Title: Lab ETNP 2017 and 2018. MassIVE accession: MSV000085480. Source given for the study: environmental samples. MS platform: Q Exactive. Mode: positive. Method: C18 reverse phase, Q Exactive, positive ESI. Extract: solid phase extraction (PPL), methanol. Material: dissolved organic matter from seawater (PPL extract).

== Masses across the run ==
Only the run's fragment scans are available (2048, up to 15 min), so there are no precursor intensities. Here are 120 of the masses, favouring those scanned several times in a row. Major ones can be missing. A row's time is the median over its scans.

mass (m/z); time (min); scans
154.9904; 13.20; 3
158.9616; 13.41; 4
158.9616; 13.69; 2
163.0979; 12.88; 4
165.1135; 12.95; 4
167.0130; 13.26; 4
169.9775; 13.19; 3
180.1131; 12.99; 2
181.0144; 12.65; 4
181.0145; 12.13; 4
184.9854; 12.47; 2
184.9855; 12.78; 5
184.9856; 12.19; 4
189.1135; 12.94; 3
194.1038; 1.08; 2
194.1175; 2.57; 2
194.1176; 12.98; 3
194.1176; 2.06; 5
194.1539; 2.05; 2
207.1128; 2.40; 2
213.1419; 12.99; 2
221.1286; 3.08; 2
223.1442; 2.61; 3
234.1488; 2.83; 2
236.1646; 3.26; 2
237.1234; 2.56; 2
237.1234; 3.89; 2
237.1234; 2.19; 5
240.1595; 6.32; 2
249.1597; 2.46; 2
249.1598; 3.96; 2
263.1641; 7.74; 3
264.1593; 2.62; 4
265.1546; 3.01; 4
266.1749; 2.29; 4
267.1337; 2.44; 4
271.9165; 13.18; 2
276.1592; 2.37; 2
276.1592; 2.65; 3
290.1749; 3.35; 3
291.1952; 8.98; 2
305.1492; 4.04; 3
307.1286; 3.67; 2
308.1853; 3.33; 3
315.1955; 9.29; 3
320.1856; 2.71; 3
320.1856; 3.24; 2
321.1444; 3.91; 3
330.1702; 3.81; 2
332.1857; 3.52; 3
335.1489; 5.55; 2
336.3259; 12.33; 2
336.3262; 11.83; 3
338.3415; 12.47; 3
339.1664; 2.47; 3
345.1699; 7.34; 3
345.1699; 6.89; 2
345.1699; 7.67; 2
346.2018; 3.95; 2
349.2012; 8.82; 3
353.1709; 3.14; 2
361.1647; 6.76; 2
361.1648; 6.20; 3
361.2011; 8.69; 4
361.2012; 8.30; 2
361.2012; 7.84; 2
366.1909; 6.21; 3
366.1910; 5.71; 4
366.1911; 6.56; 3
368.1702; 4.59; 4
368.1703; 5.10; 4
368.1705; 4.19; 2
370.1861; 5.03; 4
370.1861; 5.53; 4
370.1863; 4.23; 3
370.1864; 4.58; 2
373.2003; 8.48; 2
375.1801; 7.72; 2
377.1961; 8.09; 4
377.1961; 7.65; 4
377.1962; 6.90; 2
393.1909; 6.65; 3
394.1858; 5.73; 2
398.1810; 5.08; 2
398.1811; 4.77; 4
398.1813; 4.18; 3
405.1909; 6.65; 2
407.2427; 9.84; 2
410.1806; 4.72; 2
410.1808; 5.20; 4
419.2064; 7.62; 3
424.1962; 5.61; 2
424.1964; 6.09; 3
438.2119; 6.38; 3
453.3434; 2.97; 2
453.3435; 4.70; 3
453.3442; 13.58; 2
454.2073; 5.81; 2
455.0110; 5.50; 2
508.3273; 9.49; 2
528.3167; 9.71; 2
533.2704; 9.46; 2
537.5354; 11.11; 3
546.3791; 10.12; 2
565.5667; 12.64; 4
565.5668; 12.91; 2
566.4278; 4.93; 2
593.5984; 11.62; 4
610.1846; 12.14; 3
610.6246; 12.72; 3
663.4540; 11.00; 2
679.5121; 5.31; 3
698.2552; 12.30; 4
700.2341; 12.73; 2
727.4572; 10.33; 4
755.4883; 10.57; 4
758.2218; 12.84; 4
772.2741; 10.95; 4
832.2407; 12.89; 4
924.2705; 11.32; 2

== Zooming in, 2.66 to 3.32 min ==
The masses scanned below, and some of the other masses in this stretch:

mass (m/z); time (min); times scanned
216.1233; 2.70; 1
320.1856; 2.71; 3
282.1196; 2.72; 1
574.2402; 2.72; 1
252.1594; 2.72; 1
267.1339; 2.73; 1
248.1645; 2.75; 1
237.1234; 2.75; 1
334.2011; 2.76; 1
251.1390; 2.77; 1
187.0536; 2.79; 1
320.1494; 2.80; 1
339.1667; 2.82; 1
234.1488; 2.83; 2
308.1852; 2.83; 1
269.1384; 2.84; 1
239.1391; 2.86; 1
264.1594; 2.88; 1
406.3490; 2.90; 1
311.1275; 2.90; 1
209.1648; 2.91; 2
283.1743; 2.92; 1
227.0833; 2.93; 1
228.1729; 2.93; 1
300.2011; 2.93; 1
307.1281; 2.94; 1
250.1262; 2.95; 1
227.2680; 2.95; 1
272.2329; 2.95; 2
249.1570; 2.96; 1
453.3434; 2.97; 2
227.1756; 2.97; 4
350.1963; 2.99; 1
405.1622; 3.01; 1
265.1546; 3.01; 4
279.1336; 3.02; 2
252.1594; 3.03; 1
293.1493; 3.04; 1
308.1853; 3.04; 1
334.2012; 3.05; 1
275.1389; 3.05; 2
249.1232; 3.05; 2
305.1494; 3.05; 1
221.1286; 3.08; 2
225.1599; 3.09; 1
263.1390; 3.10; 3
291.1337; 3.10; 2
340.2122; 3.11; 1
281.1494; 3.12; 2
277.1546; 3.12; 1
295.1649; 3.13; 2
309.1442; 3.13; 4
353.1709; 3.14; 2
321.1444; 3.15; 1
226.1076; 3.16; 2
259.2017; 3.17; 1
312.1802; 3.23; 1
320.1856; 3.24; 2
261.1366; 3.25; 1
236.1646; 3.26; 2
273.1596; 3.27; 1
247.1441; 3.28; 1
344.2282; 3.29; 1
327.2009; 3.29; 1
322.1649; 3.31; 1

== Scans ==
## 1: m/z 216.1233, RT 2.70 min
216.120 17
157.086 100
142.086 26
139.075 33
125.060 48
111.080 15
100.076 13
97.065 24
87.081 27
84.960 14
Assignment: Composition C10H18NO4+; not identified further.
Annotated peaks:
  87.081 C5H11O+
  97.065 C6H9O+
  100.076 C5H10NO+
  111.080 C7H11O+
  125.060 C7H9O2+ (C3H9NO2 lost)
  139.075 C8H11O2+ (C2H7NO2 lost)
  142.086 C7H12NO2+ (C3H6O2 lost)
  157.086 C8H13O3+ (C2H5NO lost)

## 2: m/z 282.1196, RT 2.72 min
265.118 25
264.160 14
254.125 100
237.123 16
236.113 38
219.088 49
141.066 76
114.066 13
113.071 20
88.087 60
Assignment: Ion C11H16N5O4+, likely [M+H]+ of C11H15N5O4; structure open.
Annotated peaks:
  88.087 C3H10N3+
  113.071 C5H9N2O+
  114.066 C4H8N3O+
  141.066 C6H9N2O2+
  219.088 C10H11N4O2+ (CH5NO2 lost)
  237.123 C10H15N5O2+•
  254.125 C10H16N5O3+ (CO lost)

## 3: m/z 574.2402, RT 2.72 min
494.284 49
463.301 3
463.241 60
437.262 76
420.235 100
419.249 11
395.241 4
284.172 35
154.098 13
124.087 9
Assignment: Tentative composition C21H36N9O8S+.
Annotated peaks:
  124.087 C6H10N3+
  154.098 C7H12N3O+
  284.172 C12H22N5O3+
  437.262 C19H33N8O4+
  463.241 C20H31N8O5+
  494.284 C21H36N9O5+ (SO3 lost)

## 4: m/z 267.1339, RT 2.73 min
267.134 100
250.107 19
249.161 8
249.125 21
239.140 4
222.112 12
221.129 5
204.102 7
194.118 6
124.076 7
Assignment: Composition C13H19N2O4+; not identified further.
Annotated peaks:
  124.076 C7H10NO+
  194.118 C11H16NO2+ (C2H3NO2 lost)
  204.102 C12H14NO2+ (CH5NO2 lost)
  221.129 C12H17N2O2+ (CH2O2 lost)
  222.112 C12H16NO3+ (CH3NO lost)
  239.140 C12H19N2O3+ (CO lost)
  250.107 C13H16NO4+ (NH3 lost)
  267.134 precursor

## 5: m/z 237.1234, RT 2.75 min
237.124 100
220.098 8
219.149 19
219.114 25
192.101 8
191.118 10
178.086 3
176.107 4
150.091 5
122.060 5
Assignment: Composition C12H17N2O3+; not identified further.

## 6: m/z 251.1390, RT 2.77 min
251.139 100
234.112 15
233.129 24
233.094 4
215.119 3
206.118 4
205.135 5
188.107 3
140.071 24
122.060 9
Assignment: Ion C13H19N2O3+, likely [M+H]+ of C13H18N2O3; structure open.
Annotated peaks:
  122.060 C7H8NO+
  140.071 C7H10NO2+
  188.107 C12H14NO+ (CH5NO2 lost)
  206.118 C12H16NO2+ (CH3NO lost)
  233.129 C13H17N2O2+ (H2O lost)
  234.112 C13H16NO3+ (NH3 lost)
  251.139 precursor

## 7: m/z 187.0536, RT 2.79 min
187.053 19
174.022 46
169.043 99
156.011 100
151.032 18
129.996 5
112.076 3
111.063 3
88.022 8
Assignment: Ion C7H11N2O2S+, likely [M+H]+ of C7H10N2O2S; structure open. Class: Azoles.
Possible structures for C7H10N2O2S [M+H]+ (probability):
  2-(1-hydroxyethyl)-N-methyl-1,3-thiazole-4-carboxamide, CNC(=O)c1csc(C(C)O)n1, p=0.47
  not listed, p=0.53
Annotated peaks:
  88.022 C3H6NS+ (C4H5NO2 lost)
  129.996 C4H4NO2S+ (C3H7N lost)
  151.032 C7H7N2S+ (2 H2O lost)
  156.011 C6H6NO2S+ (CH5N lost)
  169.043 C7H9N2OS+ (H2O lost)
  187.053 precursor

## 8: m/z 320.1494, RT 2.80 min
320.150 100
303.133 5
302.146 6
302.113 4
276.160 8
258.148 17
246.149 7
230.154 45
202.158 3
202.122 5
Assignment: Ion C17H22NO5+, likely [M+H]+ of C17H21NO5; structure open.
Annotated peaks:
  202.122 C13H16NO+
  202.158 C14H20N+
  230.154 C15H20NO+ (C2H2O4 lost)
  246.149 C15H20NO2+ (C2H2O3 lost)
  258.148 C16H20NO2+ (CH2O3 lost)
  276.160 C16H22NO3+ (CO2 lost)
  320.150 precursor

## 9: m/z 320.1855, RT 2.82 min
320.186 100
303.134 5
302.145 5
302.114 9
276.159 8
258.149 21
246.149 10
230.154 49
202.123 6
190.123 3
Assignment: Composition C18H26NO4+; not identified further.
Annotated peaks:
  190.123 C12H16NO+
  202.123 C13H16NO+
  230.154 C15H20NO+ (C3H6O3 lost)
  246.149 C15H20NO2+ (C3H6O2 lost)
  258.149 C16H20NO2+ (C2H6O2 lost)
  276.159 C16H22NO3+ (C2H4O lost)
  320.186 precursor

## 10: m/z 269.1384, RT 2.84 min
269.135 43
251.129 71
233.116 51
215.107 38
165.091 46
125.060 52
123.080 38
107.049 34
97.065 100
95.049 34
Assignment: Ion C14H21O5+, likely [M+H]+ of C14H20O5; structure open.
Annotated peaks:
  95.049 C6H7O+
  97.065 C6H9O+
  107.049 C7H7O+
  123.080 C8H11O+
  125.060 C7H9O2+
  165.091 C10H13O2+
  215.107 C14H15O2+ (3 H2O lost)
  269.135 precursor

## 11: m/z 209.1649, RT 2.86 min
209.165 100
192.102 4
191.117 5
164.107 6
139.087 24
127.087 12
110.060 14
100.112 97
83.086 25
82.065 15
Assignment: Composition C12H21N2O+; not identified further.
Annotated peaks:
  82.065 C5H8N+
  83.086 C6H11+
  100.112 C6H14N+
  110.060 C6H8NO+ (C6H13N lost)
  127.087 C6H11N2O+ (C6H10 lost)
  139.087 C7H11N2O+ (C5H10 lost)
  164.107 C10H14NO+ (C2H7N lost)
  209.165 precursor

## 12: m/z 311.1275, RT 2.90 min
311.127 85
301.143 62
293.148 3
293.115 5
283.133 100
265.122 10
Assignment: Composition C19H19O4+; not identified further.
Annotated peaks:
  265.122 C18H17O2+ (CH2O2 lost)
  283.133 C18H19O3+ (CO lost)
  311.127 precursor

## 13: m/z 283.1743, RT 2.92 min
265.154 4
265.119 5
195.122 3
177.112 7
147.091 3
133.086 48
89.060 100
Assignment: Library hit: Hexaethylene glycol; C12H26O7; [M+H]+; OCCOCCOCCOCCOCCOCCO. Isomers are not excluded. (Organooxygen compounds).
Annotated peaks:
  89.060 C4H9O2+ (piece *CCOCCO)
  133.086 C6H13O3+ (piece *CCOCCOCCO)
  177.112 C8H17O4+ (piece *CCOCCOCCOCCO)
  195.122 C8H19O5+ (piece *OCCOCCOCCOCCO)

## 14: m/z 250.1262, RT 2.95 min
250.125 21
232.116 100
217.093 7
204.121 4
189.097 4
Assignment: Neutral losses: H2O to 232.116. Formula candidates: C14H20NOS+ 0.86. The first would be C14H19NOS as [M+H]+.

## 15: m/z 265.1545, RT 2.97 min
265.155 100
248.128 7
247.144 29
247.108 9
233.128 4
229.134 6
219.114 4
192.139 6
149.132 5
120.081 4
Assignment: Composition C14H21N2O3+; not identified further.
Annotated peaks:
  120.081 C8H10N+
  149.132 C11H17+
  192.139 C12H18NO+ (C2H3NO2 lost)
  229.134 C14H17N2O+ (2 H2O lost)
  233.128 C13H17N2O2+ (CH4O lost)
  247.144 C14H19N2O2+ (H2O lost)
  248.128 C14H18NO3+ (NH3 lost)
  265.155 precursor

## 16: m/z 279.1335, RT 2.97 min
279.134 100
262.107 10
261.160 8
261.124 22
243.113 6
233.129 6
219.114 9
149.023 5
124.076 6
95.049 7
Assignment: Tentative composition C14H19N2O4+.
Annotated peaks:
  95.049 C6H7O+
  124.076 C7H10NO+
  149.023 C8H5O3+
  219.114 C12H15N2O2+ (C2H4O2 lost)
  233.129 C13H17N2O2+ (CH2O2 lost)
  243.113 C14H15N2O2+ (2 H2O lost)
  261.124 C14H17N2O3+ (H2O lost)
  262.107 C14H16NO4+ (NH3 lost)
  279.134 precursor

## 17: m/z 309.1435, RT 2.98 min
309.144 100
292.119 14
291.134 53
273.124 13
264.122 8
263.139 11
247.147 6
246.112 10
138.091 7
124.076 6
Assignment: Composition C15H21N2O5+; not identified further.
Annotated peaks:
  124.076 C7H10NO+
  138.091 C8H12NO+
  246.112 C14H16NO3+ (CH5NO2 lost)
  263.139 C14H19N2O3+ (CH2O2 lost)
  264.122 C14H18NO4+ (CH3NO lost)
  273.124 C15H17N2O3+ (2 H2O lost)
  291.134 C15H19N2O4+ (H2O lost)
  309.144 precursor

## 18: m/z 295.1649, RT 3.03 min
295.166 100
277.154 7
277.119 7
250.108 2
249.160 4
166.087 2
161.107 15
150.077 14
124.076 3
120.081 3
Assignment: Tentative composition C15H23N2O4+.
Annotated peaks:
  120.081 C8H10N+
  124.076 C7H10NO+
  161.107 C10H13N2+
  166.087 C9H12NO2+
  249.160 C14H21N2O2+ (CH2O2 lost)
  250.108 C13H16NO4+ (C2H7N lost)
  277.154 C15H21N2O3+ (H2O lost)
  295.166 precursor

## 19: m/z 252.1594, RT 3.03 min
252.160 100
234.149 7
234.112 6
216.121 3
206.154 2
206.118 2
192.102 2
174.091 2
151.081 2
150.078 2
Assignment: Composition C14H22NO3+; not identified further.
Annotated peaks:
  174.091 C11H12NO+
  192.102 C11H14NO2+ (C3H8O lost)
  206.118 C12H16NO2+ (C2H6O lost)
  206.154 C13H20NO+ (CH2O2 lost)
  234.149 C14H20NO2+ (H2O lost)
  252.160 precursor

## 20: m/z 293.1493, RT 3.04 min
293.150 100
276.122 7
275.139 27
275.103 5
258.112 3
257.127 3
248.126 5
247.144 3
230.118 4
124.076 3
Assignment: Composition C15H21N2O4+; not identified further. A better scan would help confirm this.
Annotated peaks:
  124.076 C7H10NO+
  230.118 C14H16NO2+ (CH5NO2 lost)
  247.144 C14H19N2O2+ (CH2O2 lost)
  258.112 C15H16NO3+ (H2O + NH3 lost)
  275.139 C15H19N2O3+ (H2O lost)
  293.150 precursor

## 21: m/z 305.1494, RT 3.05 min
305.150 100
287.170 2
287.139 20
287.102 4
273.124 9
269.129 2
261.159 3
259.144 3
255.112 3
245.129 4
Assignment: Composition C16H21N2O4+; not identified further.
Annotated peaks:
  245.129 C14H17N2O2+ (C2H4O2 lost)
  255.112 C15H15N2O2+
  259.144 C15H19N2O2+ (CH2O2 lost)
  261.159 C15H21N2O2+ (CO2 lost)
  269.129 C16H17N2O2+ (2 H2O lost)
  273.124 C15H17N2O3+ (CH4O lost)
  287.139 C16H19N2O3+ (H2O lost)
  305.150 precursor

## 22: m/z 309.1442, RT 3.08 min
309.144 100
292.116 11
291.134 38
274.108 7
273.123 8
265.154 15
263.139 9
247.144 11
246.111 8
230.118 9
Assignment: Composition C15H21N2O5+; not identified further.
Annotated peaks:
  230.118 C14H16NO2+ (CH5NO3 lost)
  246.111 C14H16NO3+ (CH5NO2 lost)
  247.144 C14H19N2O2+ (CH2O3 lost)
  263.139 C14H19N2O3+ (CH2O2 lost)
  265.154 C14H21N2O3+ (CO2 lost)
  273.123 C15H17N2O3+ (2 H2O lost)
  274.108 C15H16NO4+ (H2O + NH3 lost)
  291.134 C15H19N2O4+ (H2O lost)
  309.144 precursor

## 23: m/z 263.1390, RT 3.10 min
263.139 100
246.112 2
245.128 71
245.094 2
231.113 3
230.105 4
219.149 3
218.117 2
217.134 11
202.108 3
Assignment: Composition C14H19N2O3+; not identified further.
Annotated peaks:
  217.134 C13H17N2O+ (CH2O2 lost)
  231.113 C13H15N2O2+ (CH4O lost)
  245.128 C14H17N2O2+ (H2O lost)
  263.139 precursor

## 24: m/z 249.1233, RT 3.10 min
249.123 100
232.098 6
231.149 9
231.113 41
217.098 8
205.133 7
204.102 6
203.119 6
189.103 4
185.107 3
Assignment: Composition C13H17N2O3+; not identified further.
Annotated peaks:
  185.107 C12H13N2+ (CH2O2 + H2O lost)
  189.103 C11H13N2O+ (C2H4O2 lost)
  203.119 C12H15N2O+ (CH2O2 lost)
  204.102 C12H14NO2+ (CH3NO lost)
  205.133 C12H17N2O+ (CO2 lost)
  217.098 C12H13N2O2+ (CH4O lost)
  231.113 C13H15N2O2+ (H2O lost)
  232.098 C13H14NO3+ (NH3 lost)
  249.123 precursor

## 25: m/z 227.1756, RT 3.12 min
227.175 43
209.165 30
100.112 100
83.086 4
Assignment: Composition C12H23N2O2+; not identified further.
Annotated peaks:
  83.086 C6H11+
  100.112 C6H14N+
  209.165 C12H21N2O+ (H2O lost)
  227.175 precursor

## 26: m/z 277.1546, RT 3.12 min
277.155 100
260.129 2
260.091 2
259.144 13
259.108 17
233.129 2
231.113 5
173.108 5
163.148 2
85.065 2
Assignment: Composition C15H21N2O3+; not identified further.
Annotated peaks:
  85.065 C5H9O+
  163.148 C12H19+
  173.108 C11H13N2+
  231.113 C13H15N2O2+ (C2H6O lost)
  259.144 C15H19N2O2+ (H2O lost)
  260.129 C15H18NO3+ (NH3 lost)
  277.155 precursor

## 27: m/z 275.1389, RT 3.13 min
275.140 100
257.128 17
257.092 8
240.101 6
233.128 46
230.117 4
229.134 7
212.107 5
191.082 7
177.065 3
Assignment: Composition C15H19N2O3+; not identified further.
Annotated peaks:
  177.065 C9H9N2O2+ (C6H10O lost)
  191.082 C10H11N2O2+ (C5H8O lost)
  212.107 C14H14NO+ (CH5NO2 lost)
  229.134 C14H17N2O+ (CH2O2 lost)
  230.117 C14H16NO2+ (CH3NO lost)
  233.128 C13H17N2O2+ (C2H2O lost)
  240.101 C15H14NO2+ (H2O + NH3 lost)
  257.128 C15H17N2O2+ (H2O lost)
  275.140 precursor

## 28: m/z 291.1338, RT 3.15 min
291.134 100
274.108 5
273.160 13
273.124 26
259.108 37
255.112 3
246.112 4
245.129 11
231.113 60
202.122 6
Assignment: Composition C15H19N2O4+; not identified further.
Annotated peaks:
  202.122 C13H16NO+ (C2H3NO3 lost)
  231.113 C13H15N2O2+ (C2H4O2 lost)
  245.129 C14H17N2O2+ (CH2O2 lost)
  246.112 C14H16NO3+ (CH3NO lost)
  255.112 C15H15N2O2+ (2 H2O lost)
  259.108 C14H15N2O3+ (CH4O lost)
  273.124 C15H17N2O3+ (H2O lost)
  274.108 C15H16NO4+ (NH3 lost)
  291.134 precursor

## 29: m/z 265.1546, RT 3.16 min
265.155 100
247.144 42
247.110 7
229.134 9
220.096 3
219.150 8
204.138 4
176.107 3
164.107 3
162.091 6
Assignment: Composition C14H21N2O3+; not identified further.
Annotated peaks:
  162.091 C10H12NO+
  164.107 C10H14NO+
  176.107 C11H14NO+ (C3H7NO2 lost)
  204.138 C13H18NO+ (CH3NO2 lost)
  219.150 C13H19N2O+ (CH2O2 lost)
  229.134 C14H17N2O+ (2 H2O lost)
  247.144 C14H19N2O2+ (H2O lost)
  265.155 precursor

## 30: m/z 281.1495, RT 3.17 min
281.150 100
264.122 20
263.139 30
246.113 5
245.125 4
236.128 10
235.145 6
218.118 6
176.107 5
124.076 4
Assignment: Tentative composition C14H21N2O4+.
Annotated peaks:
  124.076 C7H10NO+
  176.107 C11H14NO+
  218.118 C13H16NO2+ (CH5NO2 lost)
  236.128 C13H18NO3+ (CH3NO lost)
  246.113 C14H16NO3+ (H2O + NH3 lost)
  263.139 C14H19N2O3+ (H2O lost)
  264.122 C14H18NO4+ (NH3 lost)
  281.150 precursor

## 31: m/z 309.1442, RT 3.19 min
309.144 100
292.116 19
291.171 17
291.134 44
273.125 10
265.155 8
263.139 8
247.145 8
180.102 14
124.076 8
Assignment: Composition C15H21N2O5+; not identified further.
Annotated peaks:
  124.076 C7H10NO+
  180.102 C10H14NO2+
  247.145 C14H19N2O2+ (CH2O3 lost)
  263.139 C14H19N2O3+ (CH2O2 lost)
  265.155 C14H21N2O3+ (CO2 lost)
  291.134 C15H19N2O4+ (H2O lost)
  309.144 precursor

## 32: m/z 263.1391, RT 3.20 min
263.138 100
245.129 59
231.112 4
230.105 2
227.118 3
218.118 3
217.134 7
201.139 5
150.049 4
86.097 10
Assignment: Composition C14H19N2O3+; not identified further.
Annotated peaks:
  86.097 C5H12N+
  201.139 C13H17N2+ (CH2O3 lost)
  217.134 C13H17N2O+ (CH2O2 lost)
  218.118 C13H16NO2+ (CH3NO lost)
  227.118 C14H15N2O+ (2 H2O lost)
  231.112 C13H15N2O2+ (CH4O lost)
  245.129 C14H17N2O2+ (H2O lost)
  263.138 precursor

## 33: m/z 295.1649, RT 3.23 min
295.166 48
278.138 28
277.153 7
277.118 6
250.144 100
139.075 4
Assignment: Composition C15H23N2O4+; not identified further.
Annotated peaks:
  250.144 C14H20NO3+ (CH3NO lost)
  278.138 C15H20NO4+ (NH3 lost)
  295.166 precursor

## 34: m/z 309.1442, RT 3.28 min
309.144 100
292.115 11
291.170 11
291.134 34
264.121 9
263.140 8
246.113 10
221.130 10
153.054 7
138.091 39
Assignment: Composition C15H21N2O5+; not identified further.
Annotated peaks:
  138.091 C8H12NO+
  153.054 C8H9O3+
  246.113 C14H16NO3+ (CH5NO2 lost)
  263.140 C14H19N2O3+ (CH2O2 lost)
  291.134 C15H19N2O4+ (H2O lost)
  309.144 precursor

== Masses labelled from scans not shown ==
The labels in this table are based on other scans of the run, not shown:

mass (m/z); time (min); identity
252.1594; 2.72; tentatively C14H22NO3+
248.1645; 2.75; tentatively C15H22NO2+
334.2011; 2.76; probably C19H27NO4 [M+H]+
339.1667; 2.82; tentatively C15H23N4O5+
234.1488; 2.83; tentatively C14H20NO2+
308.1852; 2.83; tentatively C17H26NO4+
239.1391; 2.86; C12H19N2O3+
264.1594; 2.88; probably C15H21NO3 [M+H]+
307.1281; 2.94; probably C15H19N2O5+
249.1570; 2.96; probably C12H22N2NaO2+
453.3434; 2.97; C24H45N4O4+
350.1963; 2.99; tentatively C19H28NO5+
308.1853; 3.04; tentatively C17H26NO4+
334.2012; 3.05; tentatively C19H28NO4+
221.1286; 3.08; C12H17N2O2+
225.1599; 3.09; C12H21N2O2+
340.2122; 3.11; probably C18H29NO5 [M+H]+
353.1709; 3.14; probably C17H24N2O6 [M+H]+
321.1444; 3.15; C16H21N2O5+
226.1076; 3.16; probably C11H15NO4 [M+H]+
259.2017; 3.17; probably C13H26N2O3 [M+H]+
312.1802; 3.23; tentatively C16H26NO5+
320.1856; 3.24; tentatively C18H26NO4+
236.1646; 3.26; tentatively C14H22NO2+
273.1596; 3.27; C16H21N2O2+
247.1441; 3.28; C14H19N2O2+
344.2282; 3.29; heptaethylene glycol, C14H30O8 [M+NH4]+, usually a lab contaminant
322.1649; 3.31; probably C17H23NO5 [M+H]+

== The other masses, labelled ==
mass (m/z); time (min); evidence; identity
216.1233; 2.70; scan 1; C10H18NO4+
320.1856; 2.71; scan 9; C18H26NO4+
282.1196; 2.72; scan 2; probably C11H15N5O4 [M+H]+
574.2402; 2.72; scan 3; tentatively C21H36N9O8S+
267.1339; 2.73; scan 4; C13H19N2O4+
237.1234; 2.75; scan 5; probably C12H17N2O3+
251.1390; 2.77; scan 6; probably C13H18N2O3 [M+H]+
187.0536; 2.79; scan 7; probably C7H10N2O2S [M+H]+
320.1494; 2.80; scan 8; probably C17H21NO5 [M+H]+
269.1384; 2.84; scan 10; probably C14H20O5 [M+H]+
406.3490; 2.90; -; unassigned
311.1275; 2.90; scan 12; C19H19O4+
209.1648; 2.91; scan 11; C12H21N2O+
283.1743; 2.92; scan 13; putatively Hexaethylene glycol, C12H26O7 [M+H]+, usually a lab contaminant
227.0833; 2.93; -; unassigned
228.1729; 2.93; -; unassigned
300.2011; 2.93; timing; probably [M+NH4]+ of the molecule that gives 283.1743 (putatively Hexaethylene glycol), usually a lab contaminant
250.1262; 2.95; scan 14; unassigned
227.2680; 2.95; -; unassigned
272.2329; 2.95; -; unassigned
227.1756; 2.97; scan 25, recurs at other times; C12H23N2O2+ (perhaps background, or a peak's tail)
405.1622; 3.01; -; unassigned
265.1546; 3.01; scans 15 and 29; C14H21N2O3+
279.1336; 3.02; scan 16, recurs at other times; tentatively C14H19N2O4+ (perhaps background, or a peak's tail)
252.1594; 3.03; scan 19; C14H22NO3+
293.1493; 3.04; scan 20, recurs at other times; probably C15H21N2O4+ (perhaps background, or a peak's tail)
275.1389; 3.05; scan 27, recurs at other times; C15H19N2O3+ (perhaps background, or a peak's tail)
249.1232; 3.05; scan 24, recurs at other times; C13H17N2O3+ (perhaps background, or a peak's tail)
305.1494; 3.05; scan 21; C16H21N2O4+
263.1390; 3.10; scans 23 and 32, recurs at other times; C14H19N2O3+ (perhaps background, or a peak's tail)
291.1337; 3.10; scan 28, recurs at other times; C15H19N2O4+ (perhaps background, or a peak's tail)
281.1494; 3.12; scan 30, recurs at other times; tentatively C14H21N2O4+ (perhaps background, or a peak's tail)
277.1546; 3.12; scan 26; C15H21N2O3+
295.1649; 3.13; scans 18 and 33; tentatively C15H23N2O4+
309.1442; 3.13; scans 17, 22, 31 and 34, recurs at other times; C15H21N2O5+ (perhaps background, or a peak's tail)
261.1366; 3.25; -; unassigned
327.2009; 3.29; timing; probably [M+H]+ of the molecule that gives 344.2282 (heptaethylene glycol), usually a lab contaminant

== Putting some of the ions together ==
- At 2.92 min, 2 masses probably come from one molecule, putatively Hexaethylene glycol (C12H26O7), usually a lab contaminant: 283.1743 [M+H]+ and 300.2011 [M+NH4]+.
- At 3.29 min, 2 masses probably come from one molecule, heptaethylene glycol (C14H30O8), usually a lab contaminant: 344.2282 [M+NH4]+ and 327.2009 [M+H]+.